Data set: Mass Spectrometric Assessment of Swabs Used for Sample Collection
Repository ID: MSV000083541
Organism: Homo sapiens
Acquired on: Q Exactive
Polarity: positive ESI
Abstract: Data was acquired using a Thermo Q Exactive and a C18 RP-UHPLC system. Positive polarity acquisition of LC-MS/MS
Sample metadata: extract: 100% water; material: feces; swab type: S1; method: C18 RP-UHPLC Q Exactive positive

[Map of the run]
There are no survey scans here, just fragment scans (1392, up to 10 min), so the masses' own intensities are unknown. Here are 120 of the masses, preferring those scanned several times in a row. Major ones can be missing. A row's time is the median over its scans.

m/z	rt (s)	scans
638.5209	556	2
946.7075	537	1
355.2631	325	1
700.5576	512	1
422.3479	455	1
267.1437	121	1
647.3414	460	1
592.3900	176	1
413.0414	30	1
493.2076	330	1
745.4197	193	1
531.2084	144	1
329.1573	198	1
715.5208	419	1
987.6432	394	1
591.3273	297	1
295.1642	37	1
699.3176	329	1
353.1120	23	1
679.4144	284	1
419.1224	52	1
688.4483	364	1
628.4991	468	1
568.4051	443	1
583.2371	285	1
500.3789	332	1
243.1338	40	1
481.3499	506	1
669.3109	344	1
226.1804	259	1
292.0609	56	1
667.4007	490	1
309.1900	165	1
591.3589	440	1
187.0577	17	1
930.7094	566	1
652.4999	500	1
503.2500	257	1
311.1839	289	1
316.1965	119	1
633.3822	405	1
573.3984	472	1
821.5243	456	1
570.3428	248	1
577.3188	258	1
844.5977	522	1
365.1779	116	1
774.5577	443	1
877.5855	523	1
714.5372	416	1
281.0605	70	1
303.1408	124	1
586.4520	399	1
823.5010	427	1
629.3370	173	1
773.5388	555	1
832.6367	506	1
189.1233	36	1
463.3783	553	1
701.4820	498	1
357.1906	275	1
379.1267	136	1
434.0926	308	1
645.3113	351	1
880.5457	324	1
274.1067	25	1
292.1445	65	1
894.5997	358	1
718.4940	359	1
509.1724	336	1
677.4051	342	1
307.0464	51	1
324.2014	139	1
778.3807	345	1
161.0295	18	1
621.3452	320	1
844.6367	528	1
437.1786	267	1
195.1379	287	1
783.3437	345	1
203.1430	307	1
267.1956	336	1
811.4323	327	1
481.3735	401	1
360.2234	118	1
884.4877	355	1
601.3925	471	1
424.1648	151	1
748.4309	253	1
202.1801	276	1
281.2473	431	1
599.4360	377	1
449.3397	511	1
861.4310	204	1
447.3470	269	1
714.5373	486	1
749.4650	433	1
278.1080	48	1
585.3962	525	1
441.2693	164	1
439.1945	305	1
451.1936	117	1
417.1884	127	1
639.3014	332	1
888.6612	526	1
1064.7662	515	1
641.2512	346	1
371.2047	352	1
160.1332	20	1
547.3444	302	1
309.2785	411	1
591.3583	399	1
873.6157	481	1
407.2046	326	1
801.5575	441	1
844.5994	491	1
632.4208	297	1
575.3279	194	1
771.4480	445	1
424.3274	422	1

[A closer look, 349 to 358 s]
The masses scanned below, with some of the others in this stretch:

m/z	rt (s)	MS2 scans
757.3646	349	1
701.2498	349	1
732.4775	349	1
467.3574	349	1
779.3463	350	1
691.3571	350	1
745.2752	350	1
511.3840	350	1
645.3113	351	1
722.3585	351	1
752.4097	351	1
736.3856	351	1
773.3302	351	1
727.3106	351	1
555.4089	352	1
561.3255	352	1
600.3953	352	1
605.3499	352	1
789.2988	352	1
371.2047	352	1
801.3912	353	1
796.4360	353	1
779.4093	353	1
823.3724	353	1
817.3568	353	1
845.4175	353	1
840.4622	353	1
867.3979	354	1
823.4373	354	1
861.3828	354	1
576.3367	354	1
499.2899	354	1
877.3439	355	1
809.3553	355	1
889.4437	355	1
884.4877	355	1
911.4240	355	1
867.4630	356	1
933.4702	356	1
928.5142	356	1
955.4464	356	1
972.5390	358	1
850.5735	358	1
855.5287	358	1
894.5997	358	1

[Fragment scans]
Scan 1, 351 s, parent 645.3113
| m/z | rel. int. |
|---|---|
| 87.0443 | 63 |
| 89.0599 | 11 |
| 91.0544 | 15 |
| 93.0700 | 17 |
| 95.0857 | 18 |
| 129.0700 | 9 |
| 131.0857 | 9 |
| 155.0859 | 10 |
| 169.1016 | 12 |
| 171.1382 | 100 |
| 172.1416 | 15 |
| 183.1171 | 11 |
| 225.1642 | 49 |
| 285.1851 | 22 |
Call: Assigned ions: 225.1642 C17H21+, 171.1382 C10H19O2+, 87.0443 C4H7O2+. Best ion formula, uncertain: C31H49O14+.

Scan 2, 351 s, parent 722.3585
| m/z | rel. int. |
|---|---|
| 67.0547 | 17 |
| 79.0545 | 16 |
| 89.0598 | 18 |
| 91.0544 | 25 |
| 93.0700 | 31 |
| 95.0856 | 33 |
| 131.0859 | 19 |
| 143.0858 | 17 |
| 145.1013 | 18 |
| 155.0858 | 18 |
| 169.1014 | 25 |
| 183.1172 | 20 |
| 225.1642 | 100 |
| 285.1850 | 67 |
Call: Formula candidates: C33H56NO16+ 0.86. Top candidate: [M+NH4]+ of C33H52O16. Under C33H56NO16+: assigned product ions: 285.1850 C19H25O2+, 225.1642 C17H21+, 95.0856 C7H11+, 93.0700 C7H9+.

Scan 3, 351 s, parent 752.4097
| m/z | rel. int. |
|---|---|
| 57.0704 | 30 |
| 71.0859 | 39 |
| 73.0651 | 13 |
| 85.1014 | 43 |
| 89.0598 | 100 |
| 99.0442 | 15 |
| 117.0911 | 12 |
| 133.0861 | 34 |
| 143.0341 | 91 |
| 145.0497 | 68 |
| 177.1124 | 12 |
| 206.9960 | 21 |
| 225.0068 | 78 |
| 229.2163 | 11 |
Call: Fragments with one fitting formula: 145.0497 C6H9O4+, 143.0341 C6H7O4+, 89.0598 C4H9O2+, 85.1014 C6H13+, 71.0859 C5H11+. Commonly read as 89.0598 (polyethylene glycol unit), though other structures fit.

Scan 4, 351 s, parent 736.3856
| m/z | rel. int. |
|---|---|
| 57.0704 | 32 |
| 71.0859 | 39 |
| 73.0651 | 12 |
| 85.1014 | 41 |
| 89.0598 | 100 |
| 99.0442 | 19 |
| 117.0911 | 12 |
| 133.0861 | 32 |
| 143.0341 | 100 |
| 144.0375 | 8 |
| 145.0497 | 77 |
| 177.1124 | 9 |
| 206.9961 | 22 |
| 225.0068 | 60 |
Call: Fragments with one fitting formula: 145.0497 C6H9O4+, 143.0341 C6H7O4+, 89.0598 C4H9O2+, 85.1014 C6H13+, 71.0859 C5H11+. Commonly read as 89.0598 (polyethylene glycol unit), though other structures fit.

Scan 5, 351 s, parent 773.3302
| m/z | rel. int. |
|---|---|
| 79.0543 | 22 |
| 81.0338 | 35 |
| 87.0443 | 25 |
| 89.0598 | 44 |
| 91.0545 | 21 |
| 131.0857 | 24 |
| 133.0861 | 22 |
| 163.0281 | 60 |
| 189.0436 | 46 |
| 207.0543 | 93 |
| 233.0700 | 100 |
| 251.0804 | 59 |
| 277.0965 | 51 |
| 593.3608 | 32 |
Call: Fragments with one fitting formula: 131.0857 C10H11+, 89.0598 C4H9O2+, 87.0443 C4H7O2+, 81.0338 C5H5O+, 79.0543 C6H7+. Commonly read as 89.0598 (polyethylene glycol unit), though other structures fit.

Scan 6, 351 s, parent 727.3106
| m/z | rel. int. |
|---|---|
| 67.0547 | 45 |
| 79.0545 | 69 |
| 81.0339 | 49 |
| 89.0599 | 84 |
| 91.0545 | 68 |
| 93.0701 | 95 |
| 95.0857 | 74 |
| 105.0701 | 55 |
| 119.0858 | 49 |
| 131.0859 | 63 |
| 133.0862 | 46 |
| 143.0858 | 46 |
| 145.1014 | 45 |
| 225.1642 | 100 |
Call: Formula candidates: C42H47O11+ 0.63; C30H51N2O18+ 0.08. Top candidate: [M+H]+ of C42H46O11. Under C42H47O11+: fragment formulas: 225.1642 C17H21+, 93.0701 C7H9+.

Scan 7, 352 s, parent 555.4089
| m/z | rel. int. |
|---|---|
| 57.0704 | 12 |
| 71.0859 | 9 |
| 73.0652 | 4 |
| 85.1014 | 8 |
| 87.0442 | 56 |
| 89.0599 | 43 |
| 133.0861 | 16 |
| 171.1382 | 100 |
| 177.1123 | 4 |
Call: Assigned ions: 171.1382 C10H19O2+, 89.0599 C4H9O2+, 87.0442 C4H7O2+, 85.1014 C6H13+, 71.0859 C5H11+, 57.0704 C4H9+. Best ion formula, uncertain: C28H59O10+.

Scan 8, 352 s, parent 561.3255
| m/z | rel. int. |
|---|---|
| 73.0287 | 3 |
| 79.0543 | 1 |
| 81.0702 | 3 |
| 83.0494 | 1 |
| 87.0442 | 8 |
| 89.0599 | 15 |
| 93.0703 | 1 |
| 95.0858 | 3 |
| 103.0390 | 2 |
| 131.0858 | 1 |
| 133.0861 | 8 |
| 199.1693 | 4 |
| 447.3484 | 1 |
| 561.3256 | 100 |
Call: C26H50NaO11+; most likely C26H50O11 as [M+Na]+. No structure assigned. This ion alone may not settle the call.

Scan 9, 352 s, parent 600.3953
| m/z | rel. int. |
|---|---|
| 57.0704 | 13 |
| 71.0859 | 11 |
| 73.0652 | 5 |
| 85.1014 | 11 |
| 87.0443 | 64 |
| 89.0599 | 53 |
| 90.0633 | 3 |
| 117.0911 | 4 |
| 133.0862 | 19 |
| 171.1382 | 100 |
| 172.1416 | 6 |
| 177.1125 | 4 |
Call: Assigned product ions: 171.1382 C10H19O2+, 89.0599 C4H9O2+, 87.0443 C4H7O2+, 85.1014 C6H13+, 71.0859 C5H11+, 57.0704 C4H9+. C28H58NO12+; most likely C28H54O12 as [M+NH4]+. No structure assigned. Likely class: Fatty Acyls.
Candidates for C28H54O12 [M+NH4]+, with the chance of each: 0.10 CCCCCCCC(=O)OCCOCCOCCOCCOCCOCCOCCOCCOCCOC(C)=O; 0.09 CCCCCCCC(=O)OCCOCCOCCOCCOCCOCCOCCOCCOCCC(=O)OC; 0.05 CCCCC(CC)C(=O)OCCOCCOCCOCCOCCOCCOCCOCCOCCOC(C)=O; 0.76 none of these

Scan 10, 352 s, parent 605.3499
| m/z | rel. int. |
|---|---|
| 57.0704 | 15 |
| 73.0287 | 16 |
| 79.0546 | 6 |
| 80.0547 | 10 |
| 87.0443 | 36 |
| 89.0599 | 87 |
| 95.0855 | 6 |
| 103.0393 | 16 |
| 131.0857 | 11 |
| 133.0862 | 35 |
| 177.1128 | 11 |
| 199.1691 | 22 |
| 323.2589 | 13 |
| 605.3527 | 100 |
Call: Elutes with scan 9, and together they fit one molecule, C28H54O12, as [M+NH4]+ there and [M+Na]+ here. That would make the ion C28H54NaO12+.

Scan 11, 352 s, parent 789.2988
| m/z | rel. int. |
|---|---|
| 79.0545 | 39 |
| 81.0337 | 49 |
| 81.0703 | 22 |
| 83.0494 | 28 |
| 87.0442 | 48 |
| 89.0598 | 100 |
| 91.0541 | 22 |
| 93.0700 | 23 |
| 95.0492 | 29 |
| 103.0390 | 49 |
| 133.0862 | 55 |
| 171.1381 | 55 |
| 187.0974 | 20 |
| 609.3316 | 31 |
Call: Fragments with one fitting formula: 171.1381 C10H19O2+, 103.0390 C4H7O3+, 89.0598 C4H9O2+, 87.0442 C4H7O2+, 81.0337 C5H5O+. Commonly read as 89.0598 (polyethylene glycol unit), though other structures fit.

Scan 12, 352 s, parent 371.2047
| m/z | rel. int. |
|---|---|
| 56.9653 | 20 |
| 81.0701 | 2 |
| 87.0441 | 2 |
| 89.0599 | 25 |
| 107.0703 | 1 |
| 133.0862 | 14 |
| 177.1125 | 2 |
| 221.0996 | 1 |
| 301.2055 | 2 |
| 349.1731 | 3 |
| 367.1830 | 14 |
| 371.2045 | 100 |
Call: Fragments with one fitting formula: 89.0599 C4H9O2+, 87.0441 C4H7O2+, 81.0701 C6H9+. Commonly read as 89.0599 (polyethylene glycol unit), though other structures fit.

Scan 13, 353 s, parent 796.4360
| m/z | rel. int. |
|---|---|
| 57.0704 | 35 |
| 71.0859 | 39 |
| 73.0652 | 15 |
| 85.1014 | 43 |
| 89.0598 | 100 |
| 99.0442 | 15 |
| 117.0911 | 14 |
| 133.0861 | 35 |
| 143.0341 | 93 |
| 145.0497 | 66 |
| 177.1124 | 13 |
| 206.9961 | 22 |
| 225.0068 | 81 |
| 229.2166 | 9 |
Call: Fragments with one fitting formula: 145.0497 C6H9O4+, 143.0341 C6H7O4+, 89.0598 C4H9O2+, 85.1014 C6H13+, 71.0859 C5H11+. Commonly read as 89.0598 (polyethylene glycol unit), though other structures fit.

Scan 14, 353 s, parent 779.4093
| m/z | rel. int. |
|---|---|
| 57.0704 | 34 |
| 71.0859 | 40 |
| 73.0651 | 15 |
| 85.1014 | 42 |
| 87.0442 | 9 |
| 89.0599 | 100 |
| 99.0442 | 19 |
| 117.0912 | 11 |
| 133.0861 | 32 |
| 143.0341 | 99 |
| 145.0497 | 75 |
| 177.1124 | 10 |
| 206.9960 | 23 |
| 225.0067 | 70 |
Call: Fragments with one fitting formula: 145.0497 C6H9O4+, 143.0341 C6H7O4+, 89.0599 C4H9O2+, 85.1014 C6H13+, 71.0859 C5H11+. Commonly read as 89.0599 (polyethylene glycol unit), though other structures fit.

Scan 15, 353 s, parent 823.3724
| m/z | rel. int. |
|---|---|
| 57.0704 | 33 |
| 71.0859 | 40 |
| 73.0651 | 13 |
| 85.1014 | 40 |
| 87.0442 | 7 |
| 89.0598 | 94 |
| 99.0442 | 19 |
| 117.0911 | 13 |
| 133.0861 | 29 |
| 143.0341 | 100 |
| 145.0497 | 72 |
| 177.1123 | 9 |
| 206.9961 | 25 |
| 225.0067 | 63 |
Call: Fragments with one fitting formula: 145.0497 C6H9O4+, 143.0341 C6H7O4+, 89.0598 C4H9O2+, 85.1014 C6H13+, 71.0859 C5H11+. Commonly read as 89.0598 (polyethylene glycol unit), though other structures fit.

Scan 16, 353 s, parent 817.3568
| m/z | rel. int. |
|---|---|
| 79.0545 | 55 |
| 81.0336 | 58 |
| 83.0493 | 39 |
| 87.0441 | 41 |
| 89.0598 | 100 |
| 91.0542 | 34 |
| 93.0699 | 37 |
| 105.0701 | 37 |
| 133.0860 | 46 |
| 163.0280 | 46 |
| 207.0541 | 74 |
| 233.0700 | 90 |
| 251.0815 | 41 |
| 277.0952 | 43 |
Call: Fragments with one fitting formula: 89.0598 C4H9O2+, 87.0441 C4H7O2+, 83.0493 C5H7O+, 81.0336 C5H5O+, 79.0545 C6H7+. Commonly read as 89.0598 (polyethylene glycol unit), though other structures fit.

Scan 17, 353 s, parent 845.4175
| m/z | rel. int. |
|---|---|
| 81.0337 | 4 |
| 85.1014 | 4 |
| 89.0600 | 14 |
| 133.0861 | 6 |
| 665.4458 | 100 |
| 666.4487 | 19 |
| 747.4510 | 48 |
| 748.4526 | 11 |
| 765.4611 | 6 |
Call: Fragments with one fitting formula: 89.0600 C4H9O2+.

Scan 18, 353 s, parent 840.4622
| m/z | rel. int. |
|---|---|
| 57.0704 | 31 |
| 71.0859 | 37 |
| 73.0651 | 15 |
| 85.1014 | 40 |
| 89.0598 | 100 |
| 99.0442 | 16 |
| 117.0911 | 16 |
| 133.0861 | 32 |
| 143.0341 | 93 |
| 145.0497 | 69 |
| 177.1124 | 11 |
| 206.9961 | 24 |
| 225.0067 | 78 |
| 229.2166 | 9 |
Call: Best ion formula, uncertain: C36H74NO18S+.

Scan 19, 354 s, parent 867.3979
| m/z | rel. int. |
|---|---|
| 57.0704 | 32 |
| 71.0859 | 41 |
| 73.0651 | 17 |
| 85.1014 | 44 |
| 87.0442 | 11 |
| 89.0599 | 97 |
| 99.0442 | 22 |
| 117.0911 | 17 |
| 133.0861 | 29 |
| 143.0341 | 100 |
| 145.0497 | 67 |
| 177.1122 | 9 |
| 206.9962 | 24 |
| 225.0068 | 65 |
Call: Fragments with one fitting formula: 145.0497 C6H9O4+, 143.0341 C6H7O4+, 89.0599 C4H9O2+, 85.1014 C6H13+, 71.0859 C5H11+. Commonly read as 89.0599 (polyethylene glycol unit), though other structures fit.

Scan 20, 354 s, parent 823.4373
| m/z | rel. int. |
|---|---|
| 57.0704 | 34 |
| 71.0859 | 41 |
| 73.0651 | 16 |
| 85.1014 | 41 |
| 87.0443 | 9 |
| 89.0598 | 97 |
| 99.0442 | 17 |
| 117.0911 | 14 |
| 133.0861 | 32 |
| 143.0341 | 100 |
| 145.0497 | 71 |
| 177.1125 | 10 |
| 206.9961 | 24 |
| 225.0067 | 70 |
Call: Fragments with one fitting formula: 145.0497 C6H9O4+, 143.0341 C6H7O4+, 89.0598 C4H9O2+, 85.1014 C6H13+, 71.0859 C5H11+. Commonly read as 89.0598 (polyethylene glycol unit), though other structures fit.

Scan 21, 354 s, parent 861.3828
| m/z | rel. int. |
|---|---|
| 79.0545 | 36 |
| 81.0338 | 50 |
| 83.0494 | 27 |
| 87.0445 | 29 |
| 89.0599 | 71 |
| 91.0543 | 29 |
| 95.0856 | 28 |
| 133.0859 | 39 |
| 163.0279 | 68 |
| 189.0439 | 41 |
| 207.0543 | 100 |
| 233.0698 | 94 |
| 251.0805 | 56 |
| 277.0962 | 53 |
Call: Fragments with one fitting formula: 91.0543 C7H7+, 89.0599 C4H9O2+, 87.0445 C4H7O2+, 81.0338 C5H5O+, 79.0545 C6H7+. Commonly read as 91.0543 (benzyl or tropylium), 89.0599 (polyethylene glycol unit), though other structures fit.

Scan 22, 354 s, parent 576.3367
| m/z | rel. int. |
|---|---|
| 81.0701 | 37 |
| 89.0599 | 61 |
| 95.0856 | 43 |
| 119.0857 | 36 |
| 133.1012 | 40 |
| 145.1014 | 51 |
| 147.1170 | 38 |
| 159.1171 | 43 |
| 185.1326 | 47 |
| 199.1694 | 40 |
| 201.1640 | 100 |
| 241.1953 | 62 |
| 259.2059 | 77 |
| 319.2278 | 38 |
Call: Peaks explained: 259.2059 C18H27O+, 201.1640 C15H21+. C28H50NO11+; most likely C28H46O11 as [M+NH4]+. No structure assigned.

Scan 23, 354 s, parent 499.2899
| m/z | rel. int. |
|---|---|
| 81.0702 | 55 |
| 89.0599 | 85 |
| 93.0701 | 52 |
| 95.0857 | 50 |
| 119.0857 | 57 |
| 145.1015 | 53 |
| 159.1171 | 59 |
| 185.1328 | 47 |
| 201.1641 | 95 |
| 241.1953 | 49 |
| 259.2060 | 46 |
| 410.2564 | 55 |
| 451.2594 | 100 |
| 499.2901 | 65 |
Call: Fragments with one fitting formula: 159.1171 C12H15+, 145.1015 C11H13+, 119.0857 C9H11+, 89.0599 C4H9O2+, 81.0702 C6H9+. Commonly read as 89.0599 (polyethylene glycol unit), though other structures fit.

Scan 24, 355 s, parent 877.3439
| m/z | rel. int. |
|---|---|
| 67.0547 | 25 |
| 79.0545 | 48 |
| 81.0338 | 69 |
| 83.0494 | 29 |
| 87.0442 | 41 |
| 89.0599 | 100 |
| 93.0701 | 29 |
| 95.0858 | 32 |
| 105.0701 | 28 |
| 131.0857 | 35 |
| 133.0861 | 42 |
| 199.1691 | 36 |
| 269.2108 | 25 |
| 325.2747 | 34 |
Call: Fragments with one fitting formula: 131.0857 C10H11+, 89.0599 C4H9O2+, 87.0442 C4H7O2+, 81.0338 C5H5O+, 79.0545 C6H7+. Commonly read as 89.0599 (polyethylene glycol unit), though other structures fit.

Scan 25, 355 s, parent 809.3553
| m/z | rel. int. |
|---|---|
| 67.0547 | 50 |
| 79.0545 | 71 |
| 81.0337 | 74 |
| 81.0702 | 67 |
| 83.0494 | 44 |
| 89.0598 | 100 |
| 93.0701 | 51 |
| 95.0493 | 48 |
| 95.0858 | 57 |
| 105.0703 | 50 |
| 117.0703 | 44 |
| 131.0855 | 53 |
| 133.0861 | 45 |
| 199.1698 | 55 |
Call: Fragments with one fitting formula: 95.0858 C7H11+, 89.0598 C4H9O2+, 81.0702 C6H9+, 81.0337 C5H5O+, 79.0545 C6H7+. Commonly read as 89.0598 (polyethylene glycol unit), though other structures fit.

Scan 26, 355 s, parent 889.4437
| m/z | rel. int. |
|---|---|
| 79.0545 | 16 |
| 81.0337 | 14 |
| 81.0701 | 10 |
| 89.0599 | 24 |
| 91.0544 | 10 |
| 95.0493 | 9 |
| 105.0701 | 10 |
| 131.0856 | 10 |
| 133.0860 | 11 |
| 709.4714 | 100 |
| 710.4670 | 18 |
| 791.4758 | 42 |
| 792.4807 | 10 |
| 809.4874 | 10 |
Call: Fragments with one fitting formula: 131.0856 C10H11+, 105.0701 C8H9+, 89.0599 C4H9O2+, 81.0337 C5H5O+, 79.0545 C6H7+. Commonly read as 89.0599 (polyethylene glycol unit), though other structures fit.

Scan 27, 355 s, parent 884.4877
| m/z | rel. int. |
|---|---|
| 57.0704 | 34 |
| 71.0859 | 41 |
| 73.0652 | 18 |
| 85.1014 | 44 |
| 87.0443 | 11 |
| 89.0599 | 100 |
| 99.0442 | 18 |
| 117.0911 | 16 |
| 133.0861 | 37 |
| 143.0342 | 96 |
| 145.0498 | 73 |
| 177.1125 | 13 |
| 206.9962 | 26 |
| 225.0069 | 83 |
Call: Fragments with one fitting formula: 145.0498 C6H9O4+, 143.0342 C6H7O4+, 89.0599 C4H9O2+, 85.1014 C6H13+, 71.0859 C5H11+. Commonly read as 89.0599 (polyethylene glycol unit), though other structures fit.

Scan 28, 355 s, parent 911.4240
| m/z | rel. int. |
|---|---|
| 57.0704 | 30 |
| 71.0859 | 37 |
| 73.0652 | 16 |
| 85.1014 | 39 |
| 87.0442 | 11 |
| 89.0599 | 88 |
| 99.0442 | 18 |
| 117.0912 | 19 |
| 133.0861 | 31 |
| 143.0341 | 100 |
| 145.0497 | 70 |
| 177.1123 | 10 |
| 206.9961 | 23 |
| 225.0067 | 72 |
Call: Fragments with one fitting formula: 145.0497 C6H9O4+, 143.0341 C6H7O4+, 89.0599 C4H9O2+, 85.1014 C6H13+, 71.0859 C5H11+. Commonly read as 89.0599 (polyethylene glycol unit), though other structures fit.

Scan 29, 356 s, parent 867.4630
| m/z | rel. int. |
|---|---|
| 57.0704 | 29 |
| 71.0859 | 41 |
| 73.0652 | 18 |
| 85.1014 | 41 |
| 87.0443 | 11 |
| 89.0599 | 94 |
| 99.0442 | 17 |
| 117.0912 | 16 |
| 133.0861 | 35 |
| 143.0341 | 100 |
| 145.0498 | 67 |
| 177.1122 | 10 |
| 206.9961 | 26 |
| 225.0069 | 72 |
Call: Fragments with one fitting formula: 145.0498 C6H9O4+, 143.0341 C6H7O4+, 89.0599 C4H9O2+, 85.1014 C6H13+, 71.0859 C5H11+. Commonly read as 89.0599 (polyethylene glycol unit), though other structures fit.

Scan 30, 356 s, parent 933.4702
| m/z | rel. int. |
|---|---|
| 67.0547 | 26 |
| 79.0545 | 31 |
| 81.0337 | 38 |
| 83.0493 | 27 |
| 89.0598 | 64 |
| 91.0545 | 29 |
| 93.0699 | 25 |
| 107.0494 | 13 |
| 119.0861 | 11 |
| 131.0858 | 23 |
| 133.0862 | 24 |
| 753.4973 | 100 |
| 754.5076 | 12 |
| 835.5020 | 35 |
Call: Fragments with one fitting formula: 91.0545 C7H7+, 89.0598 C4H9O2+, 83.0493 C5H7O+, 81.0337 C5H5O+, 79.0545 C6H7+. Commonly read as 91.0545 (benzyl or tropylium), 89.0598 (polyethylene glycol unit), though other structures fit.

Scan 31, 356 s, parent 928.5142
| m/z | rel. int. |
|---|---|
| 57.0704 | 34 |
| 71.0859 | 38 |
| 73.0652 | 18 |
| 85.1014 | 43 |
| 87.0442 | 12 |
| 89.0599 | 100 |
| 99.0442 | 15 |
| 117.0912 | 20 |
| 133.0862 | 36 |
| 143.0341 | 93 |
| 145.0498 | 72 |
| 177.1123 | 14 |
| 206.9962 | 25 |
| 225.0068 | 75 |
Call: Fragments with one fitting formula: 145.0498 C6H9O4+, 143.0341 C6H7O4+, 89.0599 C4H9O2+, 85.1014 C6H13+, 71.0859 C5H11+. Commonly read as 89.0599 (polyethylene glycol unit), though other structures fit.

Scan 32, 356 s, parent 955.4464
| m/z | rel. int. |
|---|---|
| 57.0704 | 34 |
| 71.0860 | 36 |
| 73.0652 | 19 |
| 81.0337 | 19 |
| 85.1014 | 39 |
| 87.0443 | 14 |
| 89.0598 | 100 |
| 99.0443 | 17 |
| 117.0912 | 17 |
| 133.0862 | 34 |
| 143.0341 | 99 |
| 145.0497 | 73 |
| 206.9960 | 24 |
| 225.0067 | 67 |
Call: Fragments with one fitting formula: 145.0497 C6H9O4+, 143.0341 C6H7O4+, 89.0598 C4H9O2+, 85.1014 C6H13+, 71.0860 C5H11+. Commonly read as 89.0598 (polyethylene glycol unit), though other structures fit.

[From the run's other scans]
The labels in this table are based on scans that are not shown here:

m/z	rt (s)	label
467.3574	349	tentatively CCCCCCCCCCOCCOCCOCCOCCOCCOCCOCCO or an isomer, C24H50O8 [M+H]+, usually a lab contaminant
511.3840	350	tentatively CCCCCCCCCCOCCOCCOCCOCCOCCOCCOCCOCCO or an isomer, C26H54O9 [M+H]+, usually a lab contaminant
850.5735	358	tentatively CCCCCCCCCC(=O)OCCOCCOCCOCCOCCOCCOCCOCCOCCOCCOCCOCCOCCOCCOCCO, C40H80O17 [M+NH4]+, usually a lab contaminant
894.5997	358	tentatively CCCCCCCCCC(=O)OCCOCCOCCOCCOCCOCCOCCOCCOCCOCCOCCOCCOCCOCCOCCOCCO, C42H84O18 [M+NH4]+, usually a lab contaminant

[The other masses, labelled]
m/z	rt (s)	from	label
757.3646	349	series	probably an ethoxylated polymer, in a series with steps of C2H4O
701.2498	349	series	probably an ethoxylated polymer, in a series with steps of C2H4O
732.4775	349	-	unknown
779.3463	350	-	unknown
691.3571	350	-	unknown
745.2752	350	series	probably an ethoxylated polymer, in a series with steps of C2H4O
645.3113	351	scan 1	tentatively C31H49O14+
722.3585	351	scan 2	unknown
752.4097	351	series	probably an ethoxylated polymer, in a series with steps of C2H4O
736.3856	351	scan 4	unknown
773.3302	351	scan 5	unknown
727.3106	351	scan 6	unknown
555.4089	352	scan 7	tentatively C28H59O10+, in a PEG-type series, so probably a contaminant
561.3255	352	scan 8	probably C26H50O11 [M+Na]+, in a PEG-type series, so probably a contaminant
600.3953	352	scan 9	probably C28H54O12 [M+NH4]+
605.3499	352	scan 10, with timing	probably [M+Na]+ of the molecule that gives 600.3953 (C28H54O12)
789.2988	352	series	probably an ethoxylated polymer, in a series with steps of C2H4O
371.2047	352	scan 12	unknown
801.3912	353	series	probably an ethoxylated polymer, in a series with steps of C2H4O
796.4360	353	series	probably an ethoxylated polymer, in a series with steps of C2H4O
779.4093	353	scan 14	unknown
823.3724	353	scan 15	unknown
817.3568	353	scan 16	unknown
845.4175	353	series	probably an ethoxylated polymer, in a series with steps of C2H4O
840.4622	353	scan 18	tentatively C36H74NO18S+, in a PEG-type series, so probably a contaminant
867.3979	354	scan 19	unknown
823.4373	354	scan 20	unknown
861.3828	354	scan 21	unknown
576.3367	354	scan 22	probably C28H46O11 [M+NH4]+
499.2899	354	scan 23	unknown
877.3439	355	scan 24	unknown
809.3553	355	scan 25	unknown
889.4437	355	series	probably an ethoxylated polymer, in a series with steps of C2H4O
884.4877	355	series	probably an ethoxylated polymer, in a series with steps of C2H4O
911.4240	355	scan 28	unknown
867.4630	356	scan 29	unknown
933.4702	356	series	probably an ethoxylated polymer, in a series with steps of C2H4O
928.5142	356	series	probably an ethoxylated polymer, in a series with steps of C2H4O
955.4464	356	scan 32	unknown
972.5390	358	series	probably an ethoxylated polymer, in a series with steps of C2H4O
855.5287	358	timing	probably [M+Na]+ of the molecule that gives 850.5735 (C40H80O17), usually a lab contaminant

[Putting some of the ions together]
- At 352 s, 2 masses probably come from one molecule, C28H54O12: 600.3953 [M+NH4]+ and 605.3499 [M+Na]+.
- At 358 s, 2 masses probably come from one molecule, tentatively CCCCCCCCCC(=O)OCCOCCOCCOCCOCCOCCOCCOCCOCCOCCOCCOCCOCCOCCOCCO (C40H80O17), usually a lab contaminant: 850.5735 [M+NH4]+ and 855.5287 [M+Na]+.